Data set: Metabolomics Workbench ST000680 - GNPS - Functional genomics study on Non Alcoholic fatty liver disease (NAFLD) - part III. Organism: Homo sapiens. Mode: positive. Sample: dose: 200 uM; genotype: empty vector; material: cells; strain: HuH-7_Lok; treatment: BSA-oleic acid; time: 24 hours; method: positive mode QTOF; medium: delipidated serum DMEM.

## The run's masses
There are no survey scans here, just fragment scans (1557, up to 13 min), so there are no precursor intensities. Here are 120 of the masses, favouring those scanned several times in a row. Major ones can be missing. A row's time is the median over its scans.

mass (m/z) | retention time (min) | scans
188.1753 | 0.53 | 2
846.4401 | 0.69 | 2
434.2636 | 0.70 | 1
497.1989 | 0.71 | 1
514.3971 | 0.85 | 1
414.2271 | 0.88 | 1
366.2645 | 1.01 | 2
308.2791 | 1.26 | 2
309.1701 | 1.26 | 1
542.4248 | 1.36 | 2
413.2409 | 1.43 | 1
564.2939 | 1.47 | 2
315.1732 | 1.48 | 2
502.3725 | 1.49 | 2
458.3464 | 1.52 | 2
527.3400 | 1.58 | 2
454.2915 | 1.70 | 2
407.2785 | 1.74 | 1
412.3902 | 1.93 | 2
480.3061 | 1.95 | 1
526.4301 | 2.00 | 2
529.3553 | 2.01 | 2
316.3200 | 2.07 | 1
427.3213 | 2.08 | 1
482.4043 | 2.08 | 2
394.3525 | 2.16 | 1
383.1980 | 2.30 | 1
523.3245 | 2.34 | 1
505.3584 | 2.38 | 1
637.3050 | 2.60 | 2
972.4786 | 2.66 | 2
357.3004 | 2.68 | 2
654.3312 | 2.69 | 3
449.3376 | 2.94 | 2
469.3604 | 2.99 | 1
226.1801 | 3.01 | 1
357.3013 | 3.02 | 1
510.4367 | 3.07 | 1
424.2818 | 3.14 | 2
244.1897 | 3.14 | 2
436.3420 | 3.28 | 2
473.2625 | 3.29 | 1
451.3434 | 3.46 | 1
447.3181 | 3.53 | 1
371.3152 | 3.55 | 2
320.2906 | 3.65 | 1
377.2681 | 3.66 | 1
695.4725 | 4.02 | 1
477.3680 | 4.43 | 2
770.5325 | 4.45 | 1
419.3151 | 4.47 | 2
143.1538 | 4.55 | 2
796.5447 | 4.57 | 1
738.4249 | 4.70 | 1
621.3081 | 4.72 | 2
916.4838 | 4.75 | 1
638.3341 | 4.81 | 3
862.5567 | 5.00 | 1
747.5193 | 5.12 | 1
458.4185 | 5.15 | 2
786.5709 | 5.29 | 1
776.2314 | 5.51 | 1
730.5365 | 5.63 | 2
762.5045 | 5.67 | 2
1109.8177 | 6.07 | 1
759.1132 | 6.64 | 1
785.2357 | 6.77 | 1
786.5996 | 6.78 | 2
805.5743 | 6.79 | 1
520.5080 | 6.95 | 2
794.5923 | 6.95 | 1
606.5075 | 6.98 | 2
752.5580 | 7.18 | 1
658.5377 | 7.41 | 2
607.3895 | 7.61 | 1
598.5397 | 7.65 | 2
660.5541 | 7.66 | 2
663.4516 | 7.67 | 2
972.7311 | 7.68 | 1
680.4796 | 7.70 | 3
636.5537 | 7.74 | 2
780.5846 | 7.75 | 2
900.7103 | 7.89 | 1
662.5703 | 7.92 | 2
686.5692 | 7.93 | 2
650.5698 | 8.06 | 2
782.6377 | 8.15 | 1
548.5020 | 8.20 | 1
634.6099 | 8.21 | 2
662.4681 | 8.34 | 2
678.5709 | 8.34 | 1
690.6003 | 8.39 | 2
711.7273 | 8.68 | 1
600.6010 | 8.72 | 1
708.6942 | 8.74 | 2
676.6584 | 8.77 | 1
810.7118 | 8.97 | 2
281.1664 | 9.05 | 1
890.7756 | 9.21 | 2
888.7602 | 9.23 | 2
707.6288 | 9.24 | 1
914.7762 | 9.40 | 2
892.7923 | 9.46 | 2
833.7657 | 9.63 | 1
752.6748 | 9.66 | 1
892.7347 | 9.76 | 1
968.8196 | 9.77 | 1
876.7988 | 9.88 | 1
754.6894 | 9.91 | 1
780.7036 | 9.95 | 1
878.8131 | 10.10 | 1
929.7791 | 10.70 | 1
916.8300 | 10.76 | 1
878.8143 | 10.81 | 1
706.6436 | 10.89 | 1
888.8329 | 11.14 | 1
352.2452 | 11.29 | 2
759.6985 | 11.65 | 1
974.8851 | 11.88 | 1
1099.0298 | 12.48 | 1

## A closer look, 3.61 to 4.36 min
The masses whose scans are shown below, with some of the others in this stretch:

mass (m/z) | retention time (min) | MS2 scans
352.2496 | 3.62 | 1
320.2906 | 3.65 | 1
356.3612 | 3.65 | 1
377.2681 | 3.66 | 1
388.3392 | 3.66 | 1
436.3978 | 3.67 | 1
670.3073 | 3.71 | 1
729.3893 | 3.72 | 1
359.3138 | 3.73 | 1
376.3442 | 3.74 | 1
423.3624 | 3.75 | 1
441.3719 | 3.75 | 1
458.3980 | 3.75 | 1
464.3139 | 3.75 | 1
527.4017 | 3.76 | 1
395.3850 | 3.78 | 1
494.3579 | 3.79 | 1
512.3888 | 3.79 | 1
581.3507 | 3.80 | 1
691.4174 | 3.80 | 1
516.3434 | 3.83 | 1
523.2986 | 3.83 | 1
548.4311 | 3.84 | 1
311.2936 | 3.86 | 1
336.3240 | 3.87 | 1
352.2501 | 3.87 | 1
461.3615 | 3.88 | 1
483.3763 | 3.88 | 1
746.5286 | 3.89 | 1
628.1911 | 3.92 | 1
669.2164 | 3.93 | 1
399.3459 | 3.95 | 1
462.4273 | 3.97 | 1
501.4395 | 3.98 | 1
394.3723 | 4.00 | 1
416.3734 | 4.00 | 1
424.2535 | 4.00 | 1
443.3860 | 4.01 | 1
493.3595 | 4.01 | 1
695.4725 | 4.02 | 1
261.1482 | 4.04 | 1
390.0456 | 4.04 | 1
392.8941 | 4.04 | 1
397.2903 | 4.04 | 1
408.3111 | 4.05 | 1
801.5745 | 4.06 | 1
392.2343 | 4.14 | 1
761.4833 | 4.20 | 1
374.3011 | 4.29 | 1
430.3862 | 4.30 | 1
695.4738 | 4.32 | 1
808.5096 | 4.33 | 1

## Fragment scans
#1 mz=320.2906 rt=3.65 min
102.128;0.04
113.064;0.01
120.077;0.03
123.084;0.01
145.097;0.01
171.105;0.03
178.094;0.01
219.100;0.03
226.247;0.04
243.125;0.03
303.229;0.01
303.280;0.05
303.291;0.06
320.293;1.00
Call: Fragments with one fitting formula: 102.128 C6H16N+.

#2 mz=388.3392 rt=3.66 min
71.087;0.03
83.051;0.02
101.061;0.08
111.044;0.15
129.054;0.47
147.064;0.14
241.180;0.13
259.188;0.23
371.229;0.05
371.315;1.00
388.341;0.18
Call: [M+NH4]+ of C22H42O4, probably Di(2-ethylhexyl) adipate, CCCCC(CC)COC(=O)CCCCC(=O)OCC(CC)CCCC.
Possible structures for C22H42O4 [M+NH4]+ (probability):
- Di(2-ethylhexyl) adipate, CCCCC(CC)COC(=O)CCCCC(=O)OCC(CC)CCCC, p=85%
- Dioctyl adipate, CCCCCCCCOC(=O)CCCCC(=O)OCCCCCCCC, p=7%
- something else, p=8%

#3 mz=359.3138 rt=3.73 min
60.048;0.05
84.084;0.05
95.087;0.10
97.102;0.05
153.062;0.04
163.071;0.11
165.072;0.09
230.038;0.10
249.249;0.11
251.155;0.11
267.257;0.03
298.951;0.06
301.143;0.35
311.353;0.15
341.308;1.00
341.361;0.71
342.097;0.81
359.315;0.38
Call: Ion formula probably C21H43O4+.

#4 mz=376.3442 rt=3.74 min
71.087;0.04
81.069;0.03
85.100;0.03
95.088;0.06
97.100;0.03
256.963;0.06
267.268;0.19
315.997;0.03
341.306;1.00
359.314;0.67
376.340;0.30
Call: Likely formula C21H42O4 ([M+NH4]+, ion C21H46NO4+).

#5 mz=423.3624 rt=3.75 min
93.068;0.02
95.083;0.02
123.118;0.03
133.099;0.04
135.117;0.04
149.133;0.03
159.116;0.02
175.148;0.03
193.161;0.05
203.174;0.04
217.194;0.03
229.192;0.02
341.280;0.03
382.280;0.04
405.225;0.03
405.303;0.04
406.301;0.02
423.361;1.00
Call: Ion formula probably C30H47O+.

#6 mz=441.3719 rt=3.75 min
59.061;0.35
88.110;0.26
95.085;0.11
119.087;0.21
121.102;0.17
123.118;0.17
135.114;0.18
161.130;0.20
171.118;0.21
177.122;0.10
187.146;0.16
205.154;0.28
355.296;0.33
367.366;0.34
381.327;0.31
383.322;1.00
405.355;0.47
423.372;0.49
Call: Fragments with one fitting formula: 123.118 C9H15+, 121.102 C9H13+, 95.085 C7H11+, 59.061 C2H7N2+.

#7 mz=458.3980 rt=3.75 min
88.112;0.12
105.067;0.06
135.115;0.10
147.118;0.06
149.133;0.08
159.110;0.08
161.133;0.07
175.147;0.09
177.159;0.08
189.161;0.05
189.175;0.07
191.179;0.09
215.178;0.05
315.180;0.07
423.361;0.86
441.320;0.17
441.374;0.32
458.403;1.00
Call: Neutral losses: NH3 to 441.374, H2O + NH3 to 423.361. Fragments with one fitting formula: 161.133 C12H17+, 149.133 C11H17+, 88.112 C5H14N+. Tentative formulas, best first: C30H52NO2+ 0.88.

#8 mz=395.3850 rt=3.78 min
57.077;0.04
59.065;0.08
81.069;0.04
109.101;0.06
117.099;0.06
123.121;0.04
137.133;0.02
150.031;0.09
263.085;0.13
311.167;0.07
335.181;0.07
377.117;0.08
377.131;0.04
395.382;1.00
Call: Fragments with one fitting formula: 137.133 C10H17+, 109.101 C8H13+, 81.069 C6H9+.

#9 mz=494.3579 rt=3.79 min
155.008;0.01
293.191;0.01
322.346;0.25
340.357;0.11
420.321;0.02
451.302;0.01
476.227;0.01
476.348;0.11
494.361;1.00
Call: Lipid LPE O-20:1 (C25H52NO6P, [M+H]+); chains and positions are not fixed.

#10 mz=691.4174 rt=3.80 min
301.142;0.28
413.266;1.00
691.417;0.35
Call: Ion formula probably C40H60NaO8+. A better scan would help confirm this.

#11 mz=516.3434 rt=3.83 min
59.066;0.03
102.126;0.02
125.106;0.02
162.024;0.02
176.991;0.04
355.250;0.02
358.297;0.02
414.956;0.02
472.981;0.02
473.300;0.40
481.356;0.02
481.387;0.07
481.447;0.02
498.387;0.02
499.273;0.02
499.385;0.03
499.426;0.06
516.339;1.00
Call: Comes out with scan 9, and the two masses fit one molecule, C25H52NO6P, as [M+H]+ there and [M+Na]+ here. Tentatively the lipid LPE O-20:1 (C25H52NO6P, [M+Na]+). A better scan would help confirm this.

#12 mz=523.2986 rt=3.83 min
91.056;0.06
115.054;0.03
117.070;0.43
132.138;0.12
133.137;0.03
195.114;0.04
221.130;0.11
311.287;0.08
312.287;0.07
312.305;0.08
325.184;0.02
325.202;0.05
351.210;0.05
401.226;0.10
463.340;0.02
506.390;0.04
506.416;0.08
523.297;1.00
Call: Fragments with one fitting formula: 132.138 C7H18NO+, 117.070 C9H9+, 115.054 C9H7+.

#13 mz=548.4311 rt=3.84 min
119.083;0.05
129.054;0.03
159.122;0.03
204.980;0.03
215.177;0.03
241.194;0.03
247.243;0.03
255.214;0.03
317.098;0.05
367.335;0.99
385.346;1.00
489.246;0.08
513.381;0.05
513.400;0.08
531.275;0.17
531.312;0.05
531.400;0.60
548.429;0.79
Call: Ion formula probably C33H58NO5+.

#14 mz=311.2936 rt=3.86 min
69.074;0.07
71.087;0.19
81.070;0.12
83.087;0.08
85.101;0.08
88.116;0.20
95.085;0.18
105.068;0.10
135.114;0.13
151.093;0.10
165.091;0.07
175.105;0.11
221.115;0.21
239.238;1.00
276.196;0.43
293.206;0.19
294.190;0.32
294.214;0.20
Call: Likely formula C20H38O2 ([M+H]+, ion C20H39O2+).

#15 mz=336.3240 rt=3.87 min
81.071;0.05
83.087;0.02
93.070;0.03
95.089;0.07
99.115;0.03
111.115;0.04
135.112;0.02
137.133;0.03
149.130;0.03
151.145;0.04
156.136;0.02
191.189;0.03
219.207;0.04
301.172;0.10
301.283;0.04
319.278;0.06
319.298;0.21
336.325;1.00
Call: Neutral losses: NH3 to 319.298. Ion formula probably C22H42NO+. A better scan would help confirm this.

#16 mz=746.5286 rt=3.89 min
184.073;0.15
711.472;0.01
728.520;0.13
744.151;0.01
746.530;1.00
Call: Neutral losses: H2O to 728.520. Tentatively the lipid PC 32:2;O (C40H76NO9P, [M+H]+).

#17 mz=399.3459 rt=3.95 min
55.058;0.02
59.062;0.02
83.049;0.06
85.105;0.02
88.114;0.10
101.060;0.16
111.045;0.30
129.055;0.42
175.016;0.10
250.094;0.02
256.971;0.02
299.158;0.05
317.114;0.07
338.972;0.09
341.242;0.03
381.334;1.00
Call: Neutral losses: H2O to 381.334. Fragments with one fitting formula: 129.055 C6H9O3+, 111.045 C6H7O2+, 101.060 C5H9O2+, 83.049 C5H7O+. Tentative formulas, best first: C24H47O4+ 0.96. The first would be C24H46O4 as [M+H]+.

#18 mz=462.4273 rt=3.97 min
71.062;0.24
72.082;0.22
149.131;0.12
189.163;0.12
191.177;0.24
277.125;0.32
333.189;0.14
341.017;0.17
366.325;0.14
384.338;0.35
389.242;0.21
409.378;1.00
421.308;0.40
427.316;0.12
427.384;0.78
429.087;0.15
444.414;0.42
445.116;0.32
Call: Unknown.

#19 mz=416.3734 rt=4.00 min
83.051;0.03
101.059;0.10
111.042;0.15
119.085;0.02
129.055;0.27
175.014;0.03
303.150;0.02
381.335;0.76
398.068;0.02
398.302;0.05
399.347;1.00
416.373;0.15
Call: Likely formula C24H46O4 ([M+NH4]+, ion C24H50NO4+).

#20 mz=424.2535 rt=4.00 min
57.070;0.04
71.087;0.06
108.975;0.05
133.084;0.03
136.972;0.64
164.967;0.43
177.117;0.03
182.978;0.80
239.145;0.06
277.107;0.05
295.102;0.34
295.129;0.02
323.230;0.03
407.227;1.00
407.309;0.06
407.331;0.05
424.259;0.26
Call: Likely formula C20H38O4S2 ([M+NH4]+, ion C20H42NO4S2+).
Possible structures for C20H38O4S2 [M+NH4]+ (probability):
- CCCCC(CC)COC(=O)CSSCC(=O)OCC(CC)CCCC, p=29%
- CC(C)CCCCCOC(=O)CSSCC(=O)OCCCCCC(C)C, p=14%
- octyl 2-[(2-octoxy-2-oxoethyl)disulfanyl]acetate, CCCCCCCCOC(=O)CSSCC(=O)OCCCCCCCC, p=7%
- CCCCC(C)CCOC(=O)CSSCC(=O)OCCC(C)CCCC, p=4%
- CC(C)CCC(C)COC(=O)CSSCC(=O)OCC(C)CCC(C)C, p=3%
- something else, p=43%

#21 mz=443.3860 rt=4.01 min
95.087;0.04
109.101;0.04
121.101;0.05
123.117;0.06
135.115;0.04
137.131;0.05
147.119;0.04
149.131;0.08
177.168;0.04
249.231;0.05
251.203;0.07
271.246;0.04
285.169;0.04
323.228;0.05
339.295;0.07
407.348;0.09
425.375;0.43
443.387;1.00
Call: Neutral losses: H2O to 425.375. Ion formula C30H51O2+; adduct and structure open.

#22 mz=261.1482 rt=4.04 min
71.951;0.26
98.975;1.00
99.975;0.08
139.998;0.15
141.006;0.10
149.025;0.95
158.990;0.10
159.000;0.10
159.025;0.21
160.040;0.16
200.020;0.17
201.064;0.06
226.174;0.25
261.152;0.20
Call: Ion formula probably C16H21O3+. A better scan would help confirm this. Some main peaks are unassigned, so the spectrum may be mixed.

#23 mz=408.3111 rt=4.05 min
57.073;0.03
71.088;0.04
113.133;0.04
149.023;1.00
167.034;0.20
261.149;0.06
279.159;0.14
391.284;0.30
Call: Neutral losses: NH3 to 391.284. Likely formula C24H38O4 ([M+NH4]+, ion C24H42NO4+). Likely class: Benzene and substituted derivatives.

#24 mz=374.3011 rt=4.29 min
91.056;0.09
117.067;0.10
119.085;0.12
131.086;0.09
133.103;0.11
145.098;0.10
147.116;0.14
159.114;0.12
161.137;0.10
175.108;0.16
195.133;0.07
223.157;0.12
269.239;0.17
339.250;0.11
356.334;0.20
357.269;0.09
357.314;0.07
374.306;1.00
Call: Fragments with one fitting formula: 131.086 C10H11+, 119.085 C9H11+.

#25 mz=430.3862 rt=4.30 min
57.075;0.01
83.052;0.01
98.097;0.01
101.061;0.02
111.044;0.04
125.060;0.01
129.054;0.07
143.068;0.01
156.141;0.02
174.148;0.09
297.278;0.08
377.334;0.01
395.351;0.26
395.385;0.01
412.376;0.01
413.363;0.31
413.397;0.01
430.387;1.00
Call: Neutral losses: H2O + NH3 to 395.351. Ion formula probably C25H52NO4+. A better scan would help confirm this.

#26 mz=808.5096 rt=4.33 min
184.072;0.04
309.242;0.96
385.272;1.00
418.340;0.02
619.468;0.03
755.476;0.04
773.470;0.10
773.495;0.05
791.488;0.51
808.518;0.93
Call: Neutral losses: NH3 to 791.488. Ion formula probably C44H75NO10P+.

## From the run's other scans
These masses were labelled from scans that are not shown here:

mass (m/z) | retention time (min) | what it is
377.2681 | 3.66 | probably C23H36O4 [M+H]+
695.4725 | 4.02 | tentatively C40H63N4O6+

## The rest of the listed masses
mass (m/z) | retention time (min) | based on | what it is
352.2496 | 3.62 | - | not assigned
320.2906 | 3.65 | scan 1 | not assigned
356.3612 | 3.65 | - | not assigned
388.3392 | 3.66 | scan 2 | likely Di(2-ethylhexyl) adipate, C22H42O4 [M+NH4]+, usually a lab contaminant
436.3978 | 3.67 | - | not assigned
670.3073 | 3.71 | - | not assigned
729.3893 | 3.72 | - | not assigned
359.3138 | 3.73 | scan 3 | tentatively C21H43O4+
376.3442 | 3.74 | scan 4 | probably C21H42O4 [M+NH4]+
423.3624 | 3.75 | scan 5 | tentatively C30H47O+
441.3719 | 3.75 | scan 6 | not assigned
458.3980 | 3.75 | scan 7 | not assigned
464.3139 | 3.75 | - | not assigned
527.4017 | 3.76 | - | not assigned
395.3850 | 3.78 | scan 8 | not assigned
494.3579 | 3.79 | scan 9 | LPE O-20:1, C25H52NO6P [M+H]+
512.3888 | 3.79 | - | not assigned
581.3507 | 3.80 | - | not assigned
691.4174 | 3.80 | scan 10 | tentatively C40H60NaO8+
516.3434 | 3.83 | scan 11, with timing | probably [M+Na]+ of the molecule that gives 494.3579 (LPE O-20:1)
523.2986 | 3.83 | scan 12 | not assigned
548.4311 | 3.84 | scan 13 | tentatively C33H58NO5+
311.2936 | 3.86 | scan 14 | probably C20H38O2 [M+H]+
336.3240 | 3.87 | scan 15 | tentatively C22H42NO+
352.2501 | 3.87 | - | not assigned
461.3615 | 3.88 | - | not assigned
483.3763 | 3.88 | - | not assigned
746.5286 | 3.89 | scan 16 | tentatively PC 32:2;O, C40H76NO9P [M+H]+
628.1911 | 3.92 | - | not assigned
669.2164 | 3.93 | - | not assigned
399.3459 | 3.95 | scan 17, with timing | probably [M+H]+ of the molecule that gives 416.3734 (C24H46O4)
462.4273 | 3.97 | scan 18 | not assigned
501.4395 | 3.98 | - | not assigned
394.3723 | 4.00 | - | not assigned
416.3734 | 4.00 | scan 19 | probably C24H46O4 [M+NH4]+
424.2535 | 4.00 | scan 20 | probably C20H38O4S2 [M+NH4]+
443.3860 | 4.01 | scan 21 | probably C30H51O2+
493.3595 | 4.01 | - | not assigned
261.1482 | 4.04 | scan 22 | tentatively C16H21O3+ (the spectrum may be mixed)
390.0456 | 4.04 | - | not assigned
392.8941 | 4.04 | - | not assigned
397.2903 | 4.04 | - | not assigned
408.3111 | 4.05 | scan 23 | probably C24H38O4 [M+NH4]+
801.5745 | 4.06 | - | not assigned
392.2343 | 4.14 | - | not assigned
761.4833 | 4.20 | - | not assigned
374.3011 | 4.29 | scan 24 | not assigned
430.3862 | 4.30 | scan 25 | tentatively C25H52NO4+
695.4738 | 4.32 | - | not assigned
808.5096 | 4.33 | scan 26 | tentatively C44H75NO10P+

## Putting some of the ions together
- At 3.79 min, 2 masses probably come from one molecule, LPE O-20:1 (C25H52NO6P): 494.3579 [M+H]+ and 516.3434 [M+Na]+.
- At 4.00 min, 2 masses probably come from one molecule, C24H46O4: 416.3734 [M+NH4]+ and 399.3459 [M+H]+.